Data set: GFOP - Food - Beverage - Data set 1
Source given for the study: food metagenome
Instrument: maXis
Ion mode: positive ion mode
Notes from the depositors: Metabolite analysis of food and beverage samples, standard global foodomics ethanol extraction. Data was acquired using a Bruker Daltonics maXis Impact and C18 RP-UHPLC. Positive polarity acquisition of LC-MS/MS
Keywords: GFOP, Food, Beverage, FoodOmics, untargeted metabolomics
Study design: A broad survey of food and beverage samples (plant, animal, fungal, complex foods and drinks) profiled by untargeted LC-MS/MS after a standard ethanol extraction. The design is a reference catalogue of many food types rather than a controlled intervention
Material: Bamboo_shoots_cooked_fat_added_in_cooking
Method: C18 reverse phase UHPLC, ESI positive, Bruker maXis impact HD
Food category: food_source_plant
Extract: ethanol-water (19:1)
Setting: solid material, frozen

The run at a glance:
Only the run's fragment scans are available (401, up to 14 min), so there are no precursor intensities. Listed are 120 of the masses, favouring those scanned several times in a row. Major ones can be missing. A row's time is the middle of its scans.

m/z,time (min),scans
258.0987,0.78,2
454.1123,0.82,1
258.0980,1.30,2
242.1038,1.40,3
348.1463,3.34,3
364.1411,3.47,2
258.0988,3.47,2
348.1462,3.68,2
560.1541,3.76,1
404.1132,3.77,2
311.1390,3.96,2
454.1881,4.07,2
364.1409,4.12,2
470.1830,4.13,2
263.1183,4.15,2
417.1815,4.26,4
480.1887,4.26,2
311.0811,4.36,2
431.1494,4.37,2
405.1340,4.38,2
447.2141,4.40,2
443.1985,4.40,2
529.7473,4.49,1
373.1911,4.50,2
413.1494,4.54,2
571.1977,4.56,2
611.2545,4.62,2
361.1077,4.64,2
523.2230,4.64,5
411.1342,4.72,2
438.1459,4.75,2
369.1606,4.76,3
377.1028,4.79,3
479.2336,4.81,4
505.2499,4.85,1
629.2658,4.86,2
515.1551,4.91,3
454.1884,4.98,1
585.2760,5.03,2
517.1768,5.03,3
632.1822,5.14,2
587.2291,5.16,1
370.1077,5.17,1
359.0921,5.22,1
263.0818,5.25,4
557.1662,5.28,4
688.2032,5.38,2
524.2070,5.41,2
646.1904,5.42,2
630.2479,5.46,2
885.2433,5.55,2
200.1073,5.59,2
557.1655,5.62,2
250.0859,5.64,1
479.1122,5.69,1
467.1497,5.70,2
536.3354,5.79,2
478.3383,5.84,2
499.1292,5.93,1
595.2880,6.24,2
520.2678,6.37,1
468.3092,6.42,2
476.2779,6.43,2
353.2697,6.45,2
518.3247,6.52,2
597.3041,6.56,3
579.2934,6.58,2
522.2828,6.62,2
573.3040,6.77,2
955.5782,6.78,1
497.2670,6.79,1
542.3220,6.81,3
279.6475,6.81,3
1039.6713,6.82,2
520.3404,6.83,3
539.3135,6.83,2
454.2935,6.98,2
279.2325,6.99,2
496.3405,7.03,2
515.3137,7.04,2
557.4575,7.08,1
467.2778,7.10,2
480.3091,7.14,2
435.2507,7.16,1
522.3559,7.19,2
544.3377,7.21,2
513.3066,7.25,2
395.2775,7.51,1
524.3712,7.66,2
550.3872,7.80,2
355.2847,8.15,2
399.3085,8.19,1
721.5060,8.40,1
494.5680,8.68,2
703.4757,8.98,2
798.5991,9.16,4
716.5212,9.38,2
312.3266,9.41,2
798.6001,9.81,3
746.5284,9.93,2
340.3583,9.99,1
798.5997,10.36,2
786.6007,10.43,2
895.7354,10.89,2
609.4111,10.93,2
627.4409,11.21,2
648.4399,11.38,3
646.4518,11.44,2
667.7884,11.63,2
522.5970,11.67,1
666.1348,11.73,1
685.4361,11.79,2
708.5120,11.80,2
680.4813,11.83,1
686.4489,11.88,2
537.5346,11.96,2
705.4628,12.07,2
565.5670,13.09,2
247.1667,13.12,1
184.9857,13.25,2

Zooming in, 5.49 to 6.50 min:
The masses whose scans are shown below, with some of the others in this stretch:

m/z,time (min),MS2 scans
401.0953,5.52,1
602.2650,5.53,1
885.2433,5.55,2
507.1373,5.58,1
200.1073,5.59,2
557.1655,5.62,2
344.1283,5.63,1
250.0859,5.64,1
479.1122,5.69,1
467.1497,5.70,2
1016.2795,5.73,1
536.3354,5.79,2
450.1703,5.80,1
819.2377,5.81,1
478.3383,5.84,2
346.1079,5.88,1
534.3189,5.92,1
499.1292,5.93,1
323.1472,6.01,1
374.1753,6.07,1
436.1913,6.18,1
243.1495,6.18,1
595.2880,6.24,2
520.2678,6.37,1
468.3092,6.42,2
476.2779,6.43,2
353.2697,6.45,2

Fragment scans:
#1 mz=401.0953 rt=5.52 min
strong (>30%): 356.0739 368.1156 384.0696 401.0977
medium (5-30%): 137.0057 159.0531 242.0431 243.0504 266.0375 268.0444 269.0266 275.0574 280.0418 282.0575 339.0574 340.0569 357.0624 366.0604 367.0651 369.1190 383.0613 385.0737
Losses from the precursor: NH3 to 384.0696, CH3NO to 356.0739. Ranked ion formulas (unconfirmed): C15H21N4O5S2+, score 0.36.

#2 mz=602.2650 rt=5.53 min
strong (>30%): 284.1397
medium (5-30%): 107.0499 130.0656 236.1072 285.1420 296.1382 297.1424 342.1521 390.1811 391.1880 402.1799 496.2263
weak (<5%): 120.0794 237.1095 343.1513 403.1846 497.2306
By mass alone: 130.0656 C9H8N+, 107.0499 C7H7O+.

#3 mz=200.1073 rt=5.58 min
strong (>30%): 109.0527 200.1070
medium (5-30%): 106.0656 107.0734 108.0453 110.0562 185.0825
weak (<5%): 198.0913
Tentatively 3-(4-methylanilino)phenol, Cc1ccc(Nc2cccc(O)c2)cc1 or a related isomer (C13H13NO, [M+H]+).
Peak assignments: m/z 106.0656 C7H8N+ loss of C6H6O | m/z 107.0734 C7H9N+• | m/z 108.0453 C6H6NO+ loss of C7H8 | m/z 109.0527 C6H7NO+• | m/z 200.1070 precursor

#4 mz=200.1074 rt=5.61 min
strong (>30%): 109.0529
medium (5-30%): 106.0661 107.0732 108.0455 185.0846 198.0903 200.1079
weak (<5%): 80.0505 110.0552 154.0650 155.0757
Likely formula C13H13NO ([M+H]+, ion C13H14NO+).
Peak assignments: m/z 106.0661 C7H8N+ loss of C6H6O | m/z 107.0732 C7H9N+• | m/z 108.0455 C6H6NO+ loss of C7H8 | m/z 109.0529 C6H7NO+• | m/z 154.0650 C11H8N+ loss of C2H6O | m/z 200.1079 precursor

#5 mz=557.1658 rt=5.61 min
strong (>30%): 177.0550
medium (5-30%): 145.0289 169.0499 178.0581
The ion is C28H29O12+. Likely class: Cinnamic acids and derivatives.
Peak assignments: m/z 145.0289 C9H5O2+ | m/z 169.0499 C8H9O4+ | m/z 177.0550 C10H9O3+

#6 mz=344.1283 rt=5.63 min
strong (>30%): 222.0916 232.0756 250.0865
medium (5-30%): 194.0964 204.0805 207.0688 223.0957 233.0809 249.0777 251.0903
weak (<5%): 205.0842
Likely formula C22H17NO3 ([M+H]+, ion C22H18NO3+).
Peak assignments: m/z 194.0964 C14H12N+ | m/z 222.0916 C15H12NO+ | m/z 232.0756 C16H10NO+ | m/z 250.0865 C16H12NO2+ loss of C6H6O

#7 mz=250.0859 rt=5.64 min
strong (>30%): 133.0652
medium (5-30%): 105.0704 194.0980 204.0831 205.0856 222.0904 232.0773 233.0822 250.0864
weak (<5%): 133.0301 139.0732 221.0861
Losses from the precursor: CO to 222.0904. Ranked ion formulas (unconfirmed): C16H12NO2+, score 0.72. The first would be C16H11NO2 as [M+H]+. If C16H12NO2+: fragments: 232.0773 C16H10NO+, 194.0980 C14H12N+.

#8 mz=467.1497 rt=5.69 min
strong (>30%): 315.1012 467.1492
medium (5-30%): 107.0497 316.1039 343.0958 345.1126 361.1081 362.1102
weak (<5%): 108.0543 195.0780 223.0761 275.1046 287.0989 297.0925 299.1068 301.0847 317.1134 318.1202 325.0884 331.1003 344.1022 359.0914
Ion formula probably C29H23O6+.

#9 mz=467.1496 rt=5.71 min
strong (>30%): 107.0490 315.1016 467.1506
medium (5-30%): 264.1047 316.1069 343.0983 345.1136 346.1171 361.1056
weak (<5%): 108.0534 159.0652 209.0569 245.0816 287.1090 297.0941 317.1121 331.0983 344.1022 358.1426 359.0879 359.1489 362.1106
Ion formula probably C29H23O6+.

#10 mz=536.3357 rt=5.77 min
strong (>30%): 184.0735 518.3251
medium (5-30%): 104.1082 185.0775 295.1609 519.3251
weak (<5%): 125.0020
Likely the lipid PC 18:1 (C26H50NO8P, [M+H]+). A better scan would help confirm this.
Peak assignments: m/z 104.1082 C5H14NO+ | m/z 184.0735 C5H15NO4P+ | m/z 518.3251 C26H49NO7P+ loss of H2O

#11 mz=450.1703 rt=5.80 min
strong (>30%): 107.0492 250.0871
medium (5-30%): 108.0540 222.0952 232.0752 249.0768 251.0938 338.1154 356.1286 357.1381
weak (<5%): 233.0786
Ranked ion formulas (unconfirmed): C21H28N3O6S+, score 0.56. The first would be C21H27N3O6S as [M+H]+. If C21H28N3O6S+: fragments: 357.1381 C17H25O6S+, 356.1286 C15H22N3O5S+, 338.1154 C18H16N3O4+, 249.0768 C13H13O5+, 232.0752 C8H14N3O3S+, 222.0952 C12H16NOS+, 107.0492 C7H7O+.

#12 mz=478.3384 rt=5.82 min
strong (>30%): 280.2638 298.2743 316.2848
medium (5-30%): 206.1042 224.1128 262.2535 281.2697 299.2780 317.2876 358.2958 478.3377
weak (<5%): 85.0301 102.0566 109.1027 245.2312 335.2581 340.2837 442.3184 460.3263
Likely formula C24H47NO8 ([M+H]+, ion C24H48NO8+).
Peak assignments: m/z 224.1128 C8H18NO6+ | m/z 262.2535 C18H32N+ | m/z 280.2638 C18H34NO+ | m/z 298.2743 C18H36NO2+ | m/z 316.2848 C18H38NO3+ | m/z 358.2958 C20H40NO4+ | m/z 478.3377 precursor

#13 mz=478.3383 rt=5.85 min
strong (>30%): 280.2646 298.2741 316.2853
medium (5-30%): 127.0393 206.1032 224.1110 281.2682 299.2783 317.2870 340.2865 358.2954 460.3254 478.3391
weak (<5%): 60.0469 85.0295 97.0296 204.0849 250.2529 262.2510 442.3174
Likely formula C24H47NO8 ([M+H]+, ion C24H48NO8+).
Peak assignments: m/z 127.0393 C6H7O3+ | m/z 206.1032 C8H16NO5+ | m/z 280.2646 C18H34NO+ | m/z 316.2853 C18H38NO3+ | m/z 340.2865 C20H38NO3+ | m/z 358.2954 C20H40NO4+ | m/z 478.3391 precursor

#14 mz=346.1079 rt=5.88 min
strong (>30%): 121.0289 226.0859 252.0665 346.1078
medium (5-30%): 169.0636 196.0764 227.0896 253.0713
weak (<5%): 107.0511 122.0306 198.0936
Likely formula C21H15NO4 ([M+H]+, ion C21H16NO4+).
Peak assignments: m/z 121.0289 C7H5O2+ | m/z 196.0764 C13H10NO+ | m/z 252.0665 C15H10NO3+ loss of C6H6O | m/z 346.1078 precursor
Chance of each structure for C21H15NO4 [M+H]+: Cc1cc2oc(=O)c3cc(C(=O)c4ccccc4O)cnc3c2cc1C: 10% | other: 90%

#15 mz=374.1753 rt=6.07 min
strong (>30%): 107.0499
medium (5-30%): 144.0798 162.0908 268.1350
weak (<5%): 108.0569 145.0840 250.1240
Ion formula probably C24H24NO3+.
Peak assignments: m/z 107.0499 C7H7O+ | m/z 250.1240 C17H16NO+ | m/z 268.1350 C17H18NO2+

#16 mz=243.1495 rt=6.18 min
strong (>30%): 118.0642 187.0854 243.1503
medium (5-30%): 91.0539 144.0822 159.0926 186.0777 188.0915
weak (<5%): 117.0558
The ion is C15H19N2O+. A better scan would help confirm this.

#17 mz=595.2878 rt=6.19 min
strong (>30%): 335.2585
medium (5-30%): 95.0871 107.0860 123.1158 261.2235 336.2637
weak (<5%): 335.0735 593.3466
Tentatively the lipid LPI 18:3 (C27H47O12P, [M+H]+).
Peak assignments: m/z 107.0860 C8H11+ | m/z 335.2585 C21H35O3+

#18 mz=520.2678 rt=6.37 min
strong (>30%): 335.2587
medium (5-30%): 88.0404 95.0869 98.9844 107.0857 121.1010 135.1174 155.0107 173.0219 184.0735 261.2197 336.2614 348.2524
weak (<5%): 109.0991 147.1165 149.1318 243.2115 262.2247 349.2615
The ion is C24H43NO9P+. Likely class: Glycerophospholipids.
Peak assignments: m/z 88.0404 C3H6NO2+ | m/z 98.9844 H4O4P+ | m/z 107.0857 C8H11+ | m/z 121.1010 C9H13+ | m/z 135.1174 C10H15+ | m/z 155.0107 C3H8O5P+ | m/z 173.0219 C3H10O6P+ | m/z 184.0735 C5H15NO4P+ | m/z 243.2115 C18H27+ | m/z 335.2587 C21H35O3+

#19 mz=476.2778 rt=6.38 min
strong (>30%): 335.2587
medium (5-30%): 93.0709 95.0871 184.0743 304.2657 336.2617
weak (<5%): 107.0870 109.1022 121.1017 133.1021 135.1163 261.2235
The ion is C23H43NO7P+.
Peak assignments: m/z 93.0709 C7H9+ | m/z 121.1017 C9H13+ | m/z 184.0743 C5H15NO4P+ | m/z 335.2587 C21H35O3+

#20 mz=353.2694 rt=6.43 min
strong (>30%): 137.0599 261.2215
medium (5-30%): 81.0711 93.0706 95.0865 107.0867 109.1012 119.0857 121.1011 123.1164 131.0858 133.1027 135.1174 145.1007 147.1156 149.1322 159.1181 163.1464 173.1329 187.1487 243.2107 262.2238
Likely formula C21H36O4 ([M+H]+, ion C21H37O4+).
Peak assignments: m/z 81.0711 C6H9+ | m/z 93.0706 C7H9+ | m/z 95.0865 C7H11+ | m/z 107.0867 C8H11+ | m/z 109.1012 C8H13+ | m/z 119.0857 C9H11+ | m/z 121.1011 C9H13+ | m/z 123.1164 C9H15+ | m/z 131.0858 C10H11+ | m/z 133.1027 C10H13+ | m/z 135.1174 C10H15+ | m/z 137.0599 C8H9O2+ | m/z 149.1322 C11H17+ | m/z 159.1181 C12H15+ | m/z 173.1329 C13H17+ | m/z 187.1487 C14H19+ | m/z 243.2107 C18H27+ | m/z 261.2215 C18H29O+ loss of C3H8O3

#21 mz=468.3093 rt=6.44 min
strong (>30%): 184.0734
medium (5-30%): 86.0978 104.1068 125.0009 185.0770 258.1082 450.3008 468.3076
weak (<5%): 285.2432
lysophosphatidylcholine; LPC 14:0; C22H46NO7P; [M+H]+.
Peak assignments: m/z 104.1068 C5H14NO+ | m/z 125.0009 C2H6O4P+ | m/z 184.0734 C5H15NO4P+ | m/z 285.2432 C17H33O3+ | m/z 450.3008 C22H45NO6P+ loss of H2O | m/z 468.3076 precursor

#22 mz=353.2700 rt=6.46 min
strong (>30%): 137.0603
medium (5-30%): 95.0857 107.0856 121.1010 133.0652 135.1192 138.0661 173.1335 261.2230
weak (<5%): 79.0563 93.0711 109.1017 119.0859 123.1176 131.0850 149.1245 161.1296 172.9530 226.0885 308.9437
Ion formula probably C21H37O4+.
Peak assignments: m/z 93.0711 C7H9+ | m/z 95.0857 C7H11+ | m/z 107.0856 C8H11+ | m/z 109.1017 C8H13+ | m/z 119.0859 C9H11+ | m/z 121.1010 C9H13+ | m/z 123.1176 C9H15+ | m/z 133.0652 C9H9O+ | m/z 137.0603 C8H9O2+ | m/z 173.1335 C13H17+ | m/z 261.2230 C18H29O+ loss of C3H8O3

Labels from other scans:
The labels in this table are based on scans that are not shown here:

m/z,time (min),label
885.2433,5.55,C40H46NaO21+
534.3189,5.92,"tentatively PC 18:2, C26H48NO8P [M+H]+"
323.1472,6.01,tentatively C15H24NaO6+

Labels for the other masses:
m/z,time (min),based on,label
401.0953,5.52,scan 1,not assigned
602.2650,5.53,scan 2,not assigned
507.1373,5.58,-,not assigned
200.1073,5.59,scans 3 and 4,"tentatively 3-(4-methylanilino)phenol or an isomer, C13H13NO [M+H]+"
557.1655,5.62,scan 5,C28H29O12+
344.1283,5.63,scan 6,probably C22H17NO3 [M+H]+
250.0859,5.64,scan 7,not assigned
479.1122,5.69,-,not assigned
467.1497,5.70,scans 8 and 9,tentatively C29H23O6+
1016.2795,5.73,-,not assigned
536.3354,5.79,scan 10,"likely PC 18:1, C26H50NO8P [M+H]+"
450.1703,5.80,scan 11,not assigned
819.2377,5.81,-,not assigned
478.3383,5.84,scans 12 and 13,probably C24H47NO8 [M+H]+
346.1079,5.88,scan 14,probably C21H15NO4 [M+H]+
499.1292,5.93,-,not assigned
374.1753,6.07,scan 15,tentatively C24H24NO3+
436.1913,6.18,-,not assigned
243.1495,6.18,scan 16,probably C15H19N2O+
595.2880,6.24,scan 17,"tentatively LPI 18:3, C27H47O12P [M+H]+"
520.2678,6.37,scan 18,C24H43NO9P+
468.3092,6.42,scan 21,"LPC 14:0, C22H46NO7P [M+H]+"
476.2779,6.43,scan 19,C23H43NO7P+
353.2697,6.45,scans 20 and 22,probably C21H36O4 [M+H]+